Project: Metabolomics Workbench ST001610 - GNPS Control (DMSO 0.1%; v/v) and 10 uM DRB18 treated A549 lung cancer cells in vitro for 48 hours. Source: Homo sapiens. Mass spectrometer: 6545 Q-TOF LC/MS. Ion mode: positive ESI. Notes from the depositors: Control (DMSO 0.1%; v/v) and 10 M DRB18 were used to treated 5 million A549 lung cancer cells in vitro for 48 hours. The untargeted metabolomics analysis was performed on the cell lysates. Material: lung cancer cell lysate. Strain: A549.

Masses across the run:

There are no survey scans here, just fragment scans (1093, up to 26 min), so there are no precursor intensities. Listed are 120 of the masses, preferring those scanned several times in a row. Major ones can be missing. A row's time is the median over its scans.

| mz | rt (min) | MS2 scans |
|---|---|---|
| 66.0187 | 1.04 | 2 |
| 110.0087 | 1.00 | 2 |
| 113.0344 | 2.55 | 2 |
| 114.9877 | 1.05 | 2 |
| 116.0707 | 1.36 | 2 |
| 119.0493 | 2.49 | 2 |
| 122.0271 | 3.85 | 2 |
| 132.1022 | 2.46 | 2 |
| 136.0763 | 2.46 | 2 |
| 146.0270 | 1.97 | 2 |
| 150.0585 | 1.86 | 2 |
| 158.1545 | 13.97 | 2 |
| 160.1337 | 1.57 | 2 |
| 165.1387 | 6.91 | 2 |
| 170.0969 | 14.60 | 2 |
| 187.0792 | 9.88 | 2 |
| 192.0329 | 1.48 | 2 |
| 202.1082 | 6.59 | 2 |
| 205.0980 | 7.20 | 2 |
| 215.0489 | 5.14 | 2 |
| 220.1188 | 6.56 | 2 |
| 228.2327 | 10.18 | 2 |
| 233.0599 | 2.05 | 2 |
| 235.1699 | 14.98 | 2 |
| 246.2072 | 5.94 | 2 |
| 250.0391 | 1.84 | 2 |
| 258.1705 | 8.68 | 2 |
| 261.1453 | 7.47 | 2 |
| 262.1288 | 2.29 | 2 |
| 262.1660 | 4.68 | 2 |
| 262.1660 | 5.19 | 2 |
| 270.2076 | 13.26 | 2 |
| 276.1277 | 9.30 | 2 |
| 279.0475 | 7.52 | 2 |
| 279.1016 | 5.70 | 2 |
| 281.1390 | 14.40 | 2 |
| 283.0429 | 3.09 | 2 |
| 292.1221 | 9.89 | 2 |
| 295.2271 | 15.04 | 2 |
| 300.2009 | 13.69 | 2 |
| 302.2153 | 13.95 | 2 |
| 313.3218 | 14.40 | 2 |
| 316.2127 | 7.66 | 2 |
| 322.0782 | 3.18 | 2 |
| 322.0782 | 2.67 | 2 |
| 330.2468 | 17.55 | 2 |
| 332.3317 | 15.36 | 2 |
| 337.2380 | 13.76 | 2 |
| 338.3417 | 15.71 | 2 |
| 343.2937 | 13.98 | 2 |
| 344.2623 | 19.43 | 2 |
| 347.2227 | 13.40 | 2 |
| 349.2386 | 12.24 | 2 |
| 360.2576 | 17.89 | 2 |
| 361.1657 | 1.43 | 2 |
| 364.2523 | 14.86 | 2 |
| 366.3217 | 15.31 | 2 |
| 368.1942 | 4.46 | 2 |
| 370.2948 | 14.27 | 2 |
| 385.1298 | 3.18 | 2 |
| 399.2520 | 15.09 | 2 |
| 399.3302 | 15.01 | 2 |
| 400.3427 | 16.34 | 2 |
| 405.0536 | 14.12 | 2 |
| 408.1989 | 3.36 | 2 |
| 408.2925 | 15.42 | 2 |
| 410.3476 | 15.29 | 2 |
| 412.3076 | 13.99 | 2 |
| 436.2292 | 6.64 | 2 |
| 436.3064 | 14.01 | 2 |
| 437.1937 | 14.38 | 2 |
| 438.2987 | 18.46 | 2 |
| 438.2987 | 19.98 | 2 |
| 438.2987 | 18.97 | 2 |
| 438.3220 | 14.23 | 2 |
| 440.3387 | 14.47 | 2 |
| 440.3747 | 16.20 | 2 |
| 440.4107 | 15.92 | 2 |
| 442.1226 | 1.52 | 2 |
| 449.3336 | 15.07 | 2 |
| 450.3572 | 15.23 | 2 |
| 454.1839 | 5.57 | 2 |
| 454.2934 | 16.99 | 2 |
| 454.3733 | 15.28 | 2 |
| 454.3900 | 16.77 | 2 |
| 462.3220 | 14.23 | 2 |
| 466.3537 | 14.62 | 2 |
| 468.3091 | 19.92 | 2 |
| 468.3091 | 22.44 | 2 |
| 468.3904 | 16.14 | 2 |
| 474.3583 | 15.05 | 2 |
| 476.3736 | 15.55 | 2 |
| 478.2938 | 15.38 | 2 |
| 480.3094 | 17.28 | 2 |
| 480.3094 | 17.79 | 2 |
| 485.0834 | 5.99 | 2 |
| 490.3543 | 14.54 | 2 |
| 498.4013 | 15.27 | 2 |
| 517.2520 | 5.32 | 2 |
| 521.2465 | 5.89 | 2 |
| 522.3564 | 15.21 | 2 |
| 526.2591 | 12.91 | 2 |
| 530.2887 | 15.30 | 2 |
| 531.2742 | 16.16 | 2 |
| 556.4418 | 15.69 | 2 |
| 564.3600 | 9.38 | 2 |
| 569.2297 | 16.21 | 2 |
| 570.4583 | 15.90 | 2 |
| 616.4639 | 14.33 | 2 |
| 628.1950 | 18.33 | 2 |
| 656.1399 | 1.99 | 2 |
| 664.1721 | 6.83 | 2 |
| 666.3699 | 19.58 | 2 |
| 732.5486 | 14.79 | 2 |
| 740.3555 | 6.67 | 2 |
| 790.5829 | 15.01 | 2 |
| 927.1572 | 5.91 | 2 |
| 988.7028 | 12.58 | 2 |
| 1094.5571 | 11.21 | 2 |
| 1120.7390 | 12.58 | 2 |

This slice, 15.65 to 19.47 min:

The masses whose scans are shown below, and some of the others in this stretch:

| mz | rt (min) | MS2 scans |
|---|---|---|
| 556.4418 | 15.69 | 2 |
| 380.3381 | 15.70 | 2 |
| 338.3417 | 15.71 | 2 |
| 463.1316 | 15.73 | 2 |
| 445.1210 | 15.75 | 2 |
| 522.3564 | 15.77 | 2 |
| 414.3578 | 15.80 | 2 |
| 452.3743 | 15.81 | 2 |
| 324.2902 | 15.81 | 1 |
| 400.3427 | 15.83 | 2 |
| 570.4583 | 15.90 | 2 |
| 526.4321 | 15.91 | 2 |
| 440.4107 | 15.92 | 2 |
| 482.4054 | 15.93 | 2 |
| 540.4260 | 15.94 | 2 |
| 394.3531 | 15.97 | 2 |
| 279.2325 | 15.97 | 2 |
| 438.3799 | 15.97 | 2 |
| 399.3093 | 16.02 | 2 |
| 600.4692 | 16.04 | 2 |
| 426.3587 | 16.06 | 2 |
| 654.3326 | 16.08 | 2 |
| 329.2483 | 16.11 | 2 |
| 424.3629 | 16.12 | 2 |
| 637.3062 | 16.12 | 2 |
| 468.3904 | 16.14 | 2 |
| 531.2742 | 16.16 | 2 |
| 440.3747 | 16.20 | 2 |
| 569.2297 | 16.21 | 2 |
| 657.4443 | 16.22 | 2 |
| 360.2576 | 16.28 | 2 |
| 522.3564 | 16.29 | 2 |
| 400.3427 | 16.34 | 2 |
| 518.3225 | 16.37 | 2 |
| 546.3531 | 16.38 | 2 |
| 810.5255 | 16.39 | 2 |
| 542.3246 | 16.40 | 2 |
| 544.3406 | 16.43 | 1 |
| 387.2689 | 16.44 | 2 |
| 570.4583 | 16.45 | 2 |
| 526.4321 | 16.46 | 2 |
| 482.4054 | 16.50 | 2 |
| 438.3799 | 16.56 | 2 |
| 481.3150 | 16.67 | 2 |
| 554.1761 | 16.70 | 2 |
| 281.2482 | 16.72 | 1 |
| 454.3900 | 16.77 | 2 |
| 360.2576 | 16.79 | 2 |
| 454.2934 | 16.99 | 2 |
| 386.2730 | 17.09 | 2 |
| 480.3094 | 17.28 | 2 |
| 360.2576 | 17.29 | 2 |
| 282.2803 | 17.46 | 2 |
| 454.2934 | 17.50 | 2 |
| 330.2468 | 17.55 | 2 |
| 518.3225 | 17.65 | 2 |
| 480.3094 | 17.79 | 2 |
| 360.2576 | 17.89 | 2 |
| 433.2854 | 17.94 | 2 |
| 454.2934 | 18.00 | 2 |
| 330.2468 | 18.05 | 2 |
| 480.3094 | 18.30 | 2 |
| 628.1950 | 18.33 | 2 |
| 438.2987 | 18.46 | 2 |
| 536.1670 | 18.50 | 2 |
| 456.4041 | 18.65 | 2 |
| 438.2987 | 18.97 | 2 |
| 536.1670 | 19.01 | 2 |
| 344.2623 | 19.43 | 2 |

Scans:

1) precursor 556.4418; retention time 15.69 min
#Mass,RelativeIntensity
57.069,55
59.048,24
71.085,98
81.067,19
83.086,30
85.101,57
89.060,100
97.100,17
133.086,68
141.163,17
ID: Tentatively CCCCCCCCCCOCC(C)OCC(C)OCCOCCOCCOCCOCCOCCO or a related isomer (C28H58O9, [M+NH4]+). Estimated probability 0.51. Likely class: Organooxygen compounds.
Candidates for C28H58O9 [M+NH4]+, with the chance of each:
- CCCCCCCCCCOCC(C)OCC(C)OCCOCCOCCOCCOCCOCCO, p=43%
- Octaethylene glycol monododecyl ether, CCCCCCCCCCCCOCCOCCOCCOCCOCCOCCOCCOCCO, p=5%
- other, p=52%
Peak formulas, by exact mass:
- 141.163 = C10H21+
- 133.086 = C6H13O3+
- 97.100 = C7H13+
- 89.060 = C4H9O2+
- 85.101 = C6H13+
- 83.086 = C6H11+
- 71.085 = C5H11+
- 57.069 = C4H9+

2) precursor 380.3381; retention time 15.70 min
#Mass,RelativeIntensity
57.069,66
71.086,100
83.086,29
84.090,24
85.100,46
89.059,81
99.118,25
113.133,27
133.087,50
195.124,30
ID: Ion C20H46NO5+, likely [M+NH4]+ of C20H42O5; structure open. This scan alone may not settle the call. Estimated probability 0.91.
Peak formulas, by exact mass:
- 113.133 = C8H17+
- 83.086 = C6H11+
- 71.086 = C5H11+
- 57.069 = C4H9+

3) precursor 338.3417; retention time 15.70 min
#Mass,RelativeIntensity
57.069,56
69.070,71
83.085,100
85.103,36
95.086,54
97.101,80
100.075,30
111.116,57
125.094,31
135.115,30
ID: The ion is C22H44NO+. This scan alone may not settle the call. Estimated probability 0.92.
Peak formulas, by exact mass:
- 111.116 = C8H15+
- 97.101 = C7H13+
- 95.086 = C7H11+
- 83.085 = C6H11+
- 69.070 = C5H9+
- 57.069 = C4H9+

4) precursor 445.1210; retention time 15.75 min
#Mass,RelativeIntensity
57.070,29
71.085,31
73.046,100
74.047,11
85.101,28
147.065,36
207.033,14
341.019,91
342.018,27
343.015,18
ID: Low-mass fragments fit 85.101 C6H13+, 71.085 C5H11+, 57.070 C4H9+.

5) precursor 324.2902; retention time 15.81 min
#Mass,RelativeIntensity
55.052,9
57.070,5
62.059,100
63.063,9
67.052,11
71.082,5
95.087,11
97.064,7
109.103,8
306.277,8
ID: NAE 18:2, C20H37NO2, [M+H]+; N-acylethanolamine by its class-specific fragments. Double-bond position and branching are not determined.
Peak formulas, by exact mass:
- 306.277 = C20H36NO+ loss of H2O
- 62.059 = C2H8NO+
- 57.070 = C4H9+

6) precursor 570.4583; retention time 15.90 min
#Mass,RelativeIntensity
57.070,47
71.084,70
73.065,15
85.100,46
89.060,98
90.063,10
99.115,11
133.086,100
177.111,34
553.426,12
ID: Best ion formula, uncertain: C29H64NO9+. This spectrum alone may not be enough to confirm it. Estimated probability 0.78.
Candidates for C29H60O9 [M+NH4]+, with the chance of each:
- CCCCCCCCCCCCCOCCOCCOCCOCCOCCOCCOCCOCCO, p=15%
- other, p=85%
Peak formulas, by exact mass:
- 133.086 = C6H13O3+
- 89.060 = C4H9O2+
- 73.065 = C4H9O+
- 57.070 = C4H9+

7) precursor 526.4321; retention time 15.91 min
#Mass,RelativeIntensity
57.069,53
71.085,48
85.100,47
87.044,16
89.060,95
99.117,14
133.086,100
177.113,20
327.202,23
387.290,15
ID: Ion C27H60NO8+, likely [M+NH4]+ of C27H56O8; structure open. Estimated probability 0.88.
Peak formulas, by exact mass:
- 327.202 = C14H31O8+
- 99.117 = C7H15+
- 87.044 = C4H7O2+
- 85.100 = C6H13+
- 71.085 = C5H11+

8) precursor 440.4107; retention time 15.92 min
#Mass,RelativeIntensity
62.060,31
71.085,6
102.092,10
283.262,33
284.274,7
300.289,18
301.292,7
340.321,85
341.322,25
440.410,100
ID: Ion C27H54NO3+, likely [M+H]+ of C27H53NO3; structure open. Estimated probability 0.89.
Candidates for C27H53NO3 [M+H]+, with the chance of each:
- CCCCCCCCCCCCCCCC(=O)OCCN1C(C)(C)CC(O)CC1(C)C (in silico), p=20%
- other, p=80%
Peak formulas, by exact mass:
- 440.410 = precursor
- 340.321 = C21H42NO2+
- 300.289 = C18H38NO2+
- 283.262 = C18H35O2+
- 71.085 = C5H11+
- 62.060 = C2H8NO+

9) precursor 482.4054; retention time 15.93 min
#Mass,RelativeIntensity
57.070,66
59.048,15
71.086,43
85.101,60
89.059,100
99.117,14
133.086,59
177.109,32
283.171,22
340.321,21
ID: Ion C25H56NO7+, likely [M+NH4]+ of C25H52O7; structure open. Estimated probability 0.96.
Peak formulas, by exact mass:
- 99.117 = C7H15+
- 85.101 = C6H13+
- 71.086 = C5H11+
- 59.048 = C3H7O+
- 57.070 = C4H9+

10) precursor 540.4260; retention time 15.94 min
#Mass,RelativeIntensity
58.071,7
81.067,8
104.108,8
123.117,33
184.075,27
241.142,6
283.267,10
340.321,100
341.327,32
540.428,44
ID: Low-mass fragments fit 123.117 C9H15+, 104.108 C5H14NO+.

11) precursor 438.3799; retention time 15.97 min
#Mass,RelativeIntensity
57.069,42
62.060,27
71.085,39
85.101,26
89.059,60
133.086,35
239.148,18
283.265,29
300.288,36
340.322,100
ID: Best ion formula, uncertain: C23H52NO6+. Estimated probability 0.87.
Peak formulas, by exact mass:
- 340.322 = C21H42NO2+
- 239.148 = C10H23O6+
- 85.101 = C6H13+
- 71.085 = C5H11+
- 57.069 = C4H9+

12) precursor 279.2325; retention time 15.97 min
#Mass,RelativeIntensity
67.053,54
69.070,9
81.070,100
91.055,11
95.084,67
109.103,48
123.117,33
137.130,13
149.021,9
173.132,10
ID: The ion is C18H31O2+. This scan alone may not settle the call. Estimated probability 0.98.
Peak formulas, by exact mass:
- 123.117 = C9H15+
- 91.055 = C7H7+
- 81.070 = C6H9+
- 69.070 = C5H9+
- 67.053 = C5H7+

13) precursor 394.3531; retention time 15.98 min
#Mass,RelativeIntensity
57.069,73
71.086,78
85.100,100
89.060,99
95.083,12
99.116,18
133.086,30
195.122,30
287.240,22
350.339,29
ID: Ion C21H48NO5+, likely [M+NH4]+ of C21H44O5; structure open. Estimated probability 0.76. Likely class: Organooxygen compounds.
Candidates for C21H44O5 [M+NH4]+, with the chance of each:
- 2-[2-[2-(2-tridecoxyethoxy)ethoxy]ethoxy]ethanol, CCCCCCCCCCCCCOCCOCCOCCOCCO, p=44%
- 2-[2-[2-[2-(11-methyldodecoxy)ethoxy]ethoxy]ethoxy]ethanol, CC(C)CCCCCCCCCCOCCOCCOCCOCCO, p=5%
- 2-[2-[2-(2-tridecan-6-yloxyethoxy)ethoxy]ethoxy]ethanol, CCCCCCCC(CCCCC)OCCOCCOCCOCCO, p=4%
- other, p=47%
Peak formulas, by exact mass:
- 195.122 = C8H19O5+
- 99.116 = C7H15+
- 71.086 = C5H11+
- 57.069 = C4H9+

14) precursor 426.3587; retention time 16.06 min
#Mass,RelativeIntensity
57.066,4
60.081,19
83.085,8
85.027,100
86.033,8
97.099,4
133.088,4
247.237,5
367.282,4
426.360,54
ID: Lipid: CAR 18:1 (C25H47NO4, [M+H]+).
Peak formulas, by exact mass:
- 426.360 = precursor
- 83.085 = C6H11+
- 60.081 = C3H10N+

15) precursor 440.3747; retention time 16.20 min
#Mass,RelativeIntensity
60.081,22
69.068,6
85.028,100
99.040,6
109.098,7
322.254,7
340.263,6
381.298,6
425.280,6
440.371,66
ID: CAR 19:1, C26H49NO4, [M+H]+; acylcarnitine by its class-specific fragments.
Peak formulas, by exact mass:
- 440.371 = precursor
- 381.298 = C23H41O4+ loss of C3H9N
- 85.028 = C4H5O2+
- 60.081 = C3H10N+

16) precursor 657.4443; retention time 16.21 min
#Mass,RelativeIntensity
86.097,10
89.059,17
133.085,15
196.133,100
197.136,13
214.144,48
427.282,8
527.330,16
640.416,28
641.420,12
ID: Ion C33H61N4O9+, likely [M+NH4]+ of C33H57N3O9; structure open. Estimated probability 0.98.
Peak formulas, by exact mass:
- 640.416 = C33H58N3O9+ loss of NH3
- 214.144 = C11H20NO3+
- 196.133 = C11H18NO2+
- 86.097 = C5H12N+

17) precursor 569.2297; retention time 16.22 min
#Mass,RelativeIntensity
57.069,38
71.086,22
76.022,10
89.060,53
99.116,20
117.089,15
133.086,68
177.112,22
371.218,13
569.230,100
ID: Low-mass fragments fit 99.116 C7H15+, 89.060 C4H9O2+, 71.086 C5H11+, 57.069 C4H9+.

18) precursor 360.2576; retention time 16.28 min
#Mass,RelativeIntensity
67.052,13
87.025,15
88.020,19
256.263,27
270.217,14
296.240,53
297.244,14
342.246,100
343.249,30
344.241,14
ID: Losses from the precursor: H2O to 342.246, CH2O2 + H2O to 296.240.

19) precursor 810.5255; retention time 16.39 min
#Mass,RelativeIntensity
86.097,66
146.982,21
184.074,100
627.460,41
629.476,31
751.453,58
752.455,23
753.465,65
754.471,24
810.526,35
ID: Best ion formula, uncertain: C42H78NNaO10P+. Estimated probability 0.54.
Peak formulas, by exact mass:
- 810.526 = precursor
- 753.465 = C39H71NaO10P+ loss of C3H7N
- 751.453 = C39H69NaO10P+ loss of C3H9N
- 146.982 = C2H5NaO4P+
- 86.097 = C5H12N+

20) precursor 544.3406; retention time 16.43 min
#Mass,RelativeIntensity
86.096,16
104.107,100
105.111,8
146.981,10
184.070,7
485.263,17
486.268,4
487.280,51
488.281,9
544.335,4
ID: Ion C26H52NNaO7P+, likely [M+Na]+ of C26H52NO7P; structure open. Estimated probability 0.96.
Peak formulas, by exact mass:
- 544.335 = precursor
- 487.280 = C23H45NaO7P+ loss of C3H7N
- 485.263 = C23H43NaO7P+ loss of C3H9N
- 146.981 = C2H5NaO4P+
- 104.107 = C5H14NO+
- 86.096 = C5H12N+

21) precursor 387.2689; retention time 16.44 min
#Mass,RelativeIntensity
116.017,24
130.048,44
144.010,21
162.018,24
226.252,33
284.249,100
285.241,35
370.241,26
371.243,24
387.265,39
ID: Losses from the precursor: NH3 to 370.241.

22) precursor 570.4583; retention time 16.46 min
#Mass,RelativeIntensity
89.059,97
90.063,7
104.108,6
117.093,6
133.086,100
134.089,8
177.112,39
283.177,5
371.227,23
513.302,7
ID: Ion C29H64NO9+, likely [M+NH4]+ of C29H60O9; structure open. Estimated probability 0.93. Likely class: Organooxygen compounds.
Candidates for C29H60O9 [M+NH4]+, with the chance of each:
- CCCCCCCCCCCC(C)OCCOCCOCCOCCOCCOCCOCCOCCO, p=26%
- CCCCCCCCCCCCCOCCOCCOCCOCCOCCOCCOCCOCCO, p=14%
- CCCCCCCCCCC(CC)OCCOCCOCCOCCOCCOCCOCCOCCO (in silico), p=4%
- CCCCCCC(CCCCCC)OCCOCCOCCOCCOCCOCCOCCOCCO (in silico), p=3%
- other, p=53%
Peak formulas, by exact mass:
- 371.227 = C16H35O9+
- 177.112 = C8H17O4+
- 133.086 = C6H13O3+
- 89.059 = C4H9O2+

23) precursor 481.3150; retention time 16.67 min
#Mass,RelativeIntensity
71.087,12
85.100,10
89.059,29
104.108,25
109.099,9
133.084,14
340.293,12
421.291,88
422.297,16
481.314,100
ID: Losses from the precursor: C2H4O2 to 421.291, C2H8NO4P to 340.293. Low-mass fragments fit 89.059 C4H9O2+.

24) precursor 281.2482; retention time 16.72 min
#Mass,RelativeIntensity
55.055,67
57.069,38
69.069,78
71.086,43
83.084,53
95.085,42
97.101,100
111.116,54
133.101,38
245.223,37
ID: Low-mass fragments fit 111.116 C8H15+, 97.101 C7H13+, 95.085 C7H11+, 57.069 C4H9+, 55.055 C4H7+.

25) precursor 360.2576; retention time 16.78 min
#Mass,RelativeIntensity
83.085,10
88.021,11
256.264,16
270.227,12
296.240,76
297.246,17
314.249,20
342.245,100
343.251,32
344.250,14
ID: Ion C19H38NO3S+, likely [M+H]+ of C19H37NO3S; structure open. Estimated probability 0.96. Likely class: Carboxylic acids and derivatives.
Candidates for C19H37NO3S [M+H]+, with the chance of each:
- CCCCCCCCCCCCCCC(O)C1NC(C(=O)O)CS1 (in silico), p=17%
- other, p=83%
Peak formulas, by exact mass:
- 342.245 = C19H36NO2S+ loss of H2O
- 296.240 = C18H34NS+ loss of CH2O2 + H2O
- 256.264 = C16H34NO+
- 88.021 = C3H6NS+
- 83.085 = C6H11+

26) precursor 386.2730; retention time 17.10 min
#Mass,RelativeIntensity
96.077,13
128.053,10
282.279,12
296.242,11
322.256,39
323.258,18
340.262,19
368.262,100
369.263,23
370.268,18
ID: Best ion formula, uncertain: C21H40NO3S+. Estimated probability 0.84.
Peak formulas, by exact mass:
- 368.262 = C21H38NO2S+ loss of H2O
- 322.256 = C20H36NS+ loss of CH2O2 + H2O
- 296.242 = C18H34NS+ loss of C3H6O3
- 282.279 = C18H36NO+
- 128.053 = C6H10NS+

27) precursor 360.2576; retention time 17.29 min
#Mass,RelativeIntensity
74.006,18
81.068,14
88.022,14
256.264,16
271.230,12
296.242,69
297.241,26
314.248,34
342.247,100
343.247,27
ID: Ion C19H38NO3S+, likely [M+H]+ of C19H37NO3S; structure open. Estimated probability 0.94.
Candidates for C19H37NO3S [M+H]+, with the chance of each:
- CCCCCCCCCCCCCCC(O)C1NC(C(=O)O)CS1 (in silico), p=17%
- other, p=83%
Peak formulas, by exact mass:
- 342.247 = C19H36NO2S+ loss of H2O
- 297.241 = C18H33O3+ loss of CH5NS
- 271.230 = C19H29N+•
- 256.264 = C16H34NO+
- 88.022 = C3H6NS+
- 74.006 = C2H4NS+

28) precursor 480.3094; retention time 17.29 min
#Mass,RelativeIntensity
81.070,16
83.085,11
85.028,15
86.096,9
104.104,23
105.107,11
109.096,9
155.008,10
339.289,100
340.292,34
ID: The ion is C23H47NO7P+. Estimated probability 1.00.
Peak formulas, by exact mass:
- 339.289 = C21H39O3+
- 86.096 = C5H12N+
- 85.028 = C4H5O2+
- 83.085 = C6H11+
- 81.070 = C6H9+

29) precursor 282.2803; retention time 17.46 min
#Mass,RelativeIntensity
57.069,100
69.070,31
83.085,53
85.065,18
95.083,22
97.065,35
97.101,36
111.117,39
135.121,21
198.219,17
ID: The ion is C18H36NO+. Estimated probability 1.00.
Peak formulas, by exact mass:
- 111.117 = C8H15+
- 97.101 = C7H13+
- 97.065 = C6H9O+
- 85.065 = C5H9O+
- 83.085 = C6H11+
- 69.070 = C5H9+
- 57.069 = C4H9+

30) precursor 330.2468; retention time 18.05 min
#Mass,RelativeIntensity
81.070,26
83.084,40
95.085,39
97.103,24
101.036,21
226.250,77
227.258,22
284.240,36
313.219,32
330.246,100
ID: Losses from the precursor: NH3 to 313.219, CH2O2 to 284.240. Low-mass fragments fit 95.085 C7H11+, 81.070 C6H9+.

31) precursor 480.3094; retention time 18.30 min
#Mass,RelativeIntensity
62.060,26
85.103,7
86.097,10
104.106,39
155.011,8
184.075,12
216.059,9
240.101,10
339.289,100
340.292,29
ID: Formula only (level 4): ion C23H47NO7P+; adduct uncertain.
Peak formulas, by exact mass:
- 339.289 = C21H39O3+
- 184.075 = C12H10NO+
- 155.011 = C3H8O5P+
- 104.106 = C5H14NO+
- 86.097 = C5H12N+
- 62.060 = C2H8NO+

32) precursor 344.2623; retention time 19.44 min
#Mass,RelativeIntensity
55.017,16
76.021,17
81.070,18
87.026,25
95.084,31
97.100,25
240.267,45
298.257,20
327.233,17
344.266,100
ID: Losses from the precursor: CH2O2 to 298.257. Low-mass fragments fit 81.070 C6H9+, 55.017 C3H3O+.

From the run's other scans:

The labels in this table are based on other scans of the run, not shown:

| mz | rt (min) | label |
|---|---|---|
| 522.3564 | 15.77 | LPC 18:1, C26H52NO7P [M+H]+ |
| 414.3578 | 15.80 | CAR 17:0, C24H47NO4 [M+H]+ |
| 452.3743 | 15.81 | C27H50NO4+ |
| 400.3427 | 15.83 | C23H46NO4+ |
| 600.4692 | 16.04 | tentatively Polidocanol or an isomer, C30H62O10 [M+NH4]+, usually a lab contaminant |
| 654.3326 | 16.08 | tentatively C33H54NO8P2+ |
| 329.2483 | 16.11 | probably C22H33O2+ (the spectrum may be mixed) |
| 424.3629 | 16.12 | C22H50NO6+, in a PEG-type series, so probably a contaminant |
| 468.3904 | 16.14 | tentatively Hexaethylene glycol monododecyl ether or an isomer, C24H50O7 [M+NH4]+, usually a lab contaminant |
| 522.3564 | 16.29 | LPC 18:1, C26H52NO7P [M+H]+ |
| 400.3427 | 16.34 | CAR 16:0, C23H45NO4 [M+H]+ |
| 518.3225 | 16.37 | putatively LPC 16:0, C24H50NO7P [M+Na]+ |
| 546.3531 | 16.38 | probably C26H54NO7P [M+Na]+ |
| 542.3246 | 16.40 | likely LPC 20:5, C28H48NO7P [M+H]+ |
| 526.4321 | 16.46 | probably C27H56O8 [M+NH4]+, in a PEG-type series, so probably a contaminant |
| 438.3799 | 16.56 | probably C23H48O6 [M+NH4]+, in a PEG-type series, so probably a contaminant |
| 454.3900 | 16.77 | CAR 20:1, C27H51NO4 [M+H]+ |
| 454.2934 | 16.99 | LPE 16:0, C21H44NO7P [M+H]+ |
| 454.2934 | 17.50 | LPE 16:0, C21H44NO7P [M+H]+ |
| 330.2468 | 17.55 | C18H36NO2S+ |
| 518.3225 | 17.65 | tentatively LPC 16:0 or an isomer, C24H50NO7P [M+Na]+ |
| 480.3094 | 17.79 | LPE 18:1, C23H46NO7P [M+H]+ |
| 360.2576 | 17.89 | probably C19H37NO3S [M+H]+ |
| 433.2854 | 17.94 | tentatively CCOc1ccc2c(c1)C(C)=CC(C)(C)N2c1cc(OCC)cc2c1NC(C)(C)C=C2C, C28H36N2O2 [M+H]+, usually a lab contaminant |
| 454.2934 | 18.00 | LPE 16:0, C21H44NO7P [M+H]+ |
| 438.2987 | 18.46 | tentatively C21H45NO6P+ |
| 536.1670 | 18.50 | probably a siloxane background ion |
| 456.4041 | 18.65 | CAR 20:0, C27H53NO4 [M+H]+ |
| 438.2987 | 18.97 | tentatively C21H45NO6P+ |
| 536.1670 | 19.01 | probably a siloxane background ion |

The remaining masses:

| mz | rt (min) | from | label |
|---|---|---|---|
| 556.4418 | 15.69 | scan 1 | tentatively CCCCCCCCCCOCC(C)OCC(C)OCCOCCOCCOCCOCCOCCO or an isomer, C28H58O9 [M+NH4]+, usually a lab contaminant |
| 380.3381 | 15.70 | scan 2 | probably C20H42O5 [M+NH4]+, in a PEG-type series, so probably a contaminant |
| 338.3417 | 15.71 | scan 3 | probably C22H44NO+ |
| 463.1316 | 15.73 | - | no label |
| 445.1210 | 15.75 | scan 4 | no label |
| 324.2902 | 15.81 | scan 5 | NAE 18:2, C20H37NO2 [M+H]+ |
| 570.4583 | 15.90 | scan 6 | tentatively C29H64NO9+, in a PEG-type series, so probably a contaminant |
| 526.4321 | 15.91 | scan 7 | probably C27H56O8 [M+NH4]+, in a PEG-type series, so probably a contaminant |
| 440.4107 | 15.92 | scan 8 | probably C27H53NO3 [M+H]+ |
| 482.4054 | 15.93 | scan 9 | probably C25H52O7 [M+NH4]+, in a PEG-type series, so probably a contaminant |
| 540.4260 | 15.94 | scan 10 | no label |
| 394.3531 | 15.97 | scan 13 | probably C21H44O5 [M+NH4]+, in a PEG-type series, so probably a contaminant |
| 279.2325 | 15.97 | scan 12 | probably C18H31O2+ |
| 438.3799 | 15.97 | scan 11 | tentatively C23H52NO6+, in a PEG-type series, so probably a contaminant |
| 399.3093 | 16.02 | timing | probably [M+Na]+ of the molecule that gives 394.3531 (C21H44O5), in a PEG-type series, so probably a contaminant |
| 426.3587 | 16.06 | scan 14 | CAR 18:1, C25H47NO4 [M+H]+ |
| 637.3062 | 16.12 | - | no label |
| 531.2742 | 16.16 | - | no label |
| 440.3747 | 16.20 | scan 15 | CAR 19:1, C26H49NO4 [M+H]+ |
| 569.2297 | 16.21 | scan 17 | no label |
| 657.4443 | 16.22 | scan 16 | probably C33H57N3O9 [M+NH4]+ |
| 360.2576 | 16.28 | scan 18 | no label |
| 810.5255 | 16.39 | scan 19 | tentatively C42H78NNaO10P+ |
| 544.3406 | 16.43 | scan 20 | probably C26H52NO7P [M+Na]+ |
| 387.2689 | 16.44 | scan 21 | no label |
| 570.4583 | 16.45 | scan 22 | probably C29H60O9 [M+NH4]+, in a PEG-type series, so probably a contaminant |
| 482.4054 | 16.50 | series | probably an ethoxylated polymer, one of a series with steps of C2H4O |
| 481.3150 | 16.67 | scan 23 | no label |
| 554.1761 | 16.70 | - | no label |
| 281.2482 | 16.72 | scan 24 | no label |
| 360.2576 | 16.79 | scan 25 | probably C19H37NO3S [M+H]+ |
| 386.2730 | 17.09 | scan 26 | tentatively C21H40NO3S+ |
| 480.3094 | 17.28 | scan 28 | C23H47NO7P+ |
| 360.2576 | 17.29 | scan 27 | probably C19H37NO3S [M+H]+ |
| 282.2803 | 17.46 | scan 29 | C18H36NO+ |
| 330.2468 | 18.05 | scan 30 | no label |
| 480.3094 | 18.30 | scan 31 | C23H47NO7P+ |
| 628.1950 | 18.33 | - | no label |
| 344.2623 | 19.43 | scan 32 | no label |

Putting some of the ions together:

- At 15.97 min, 2 masses probably come from one molecule, C21H44O5, in a PEG-type series, so probably a contaminant: 394.3531 [M+NH4]+ and 399.3093 [M+Na]+.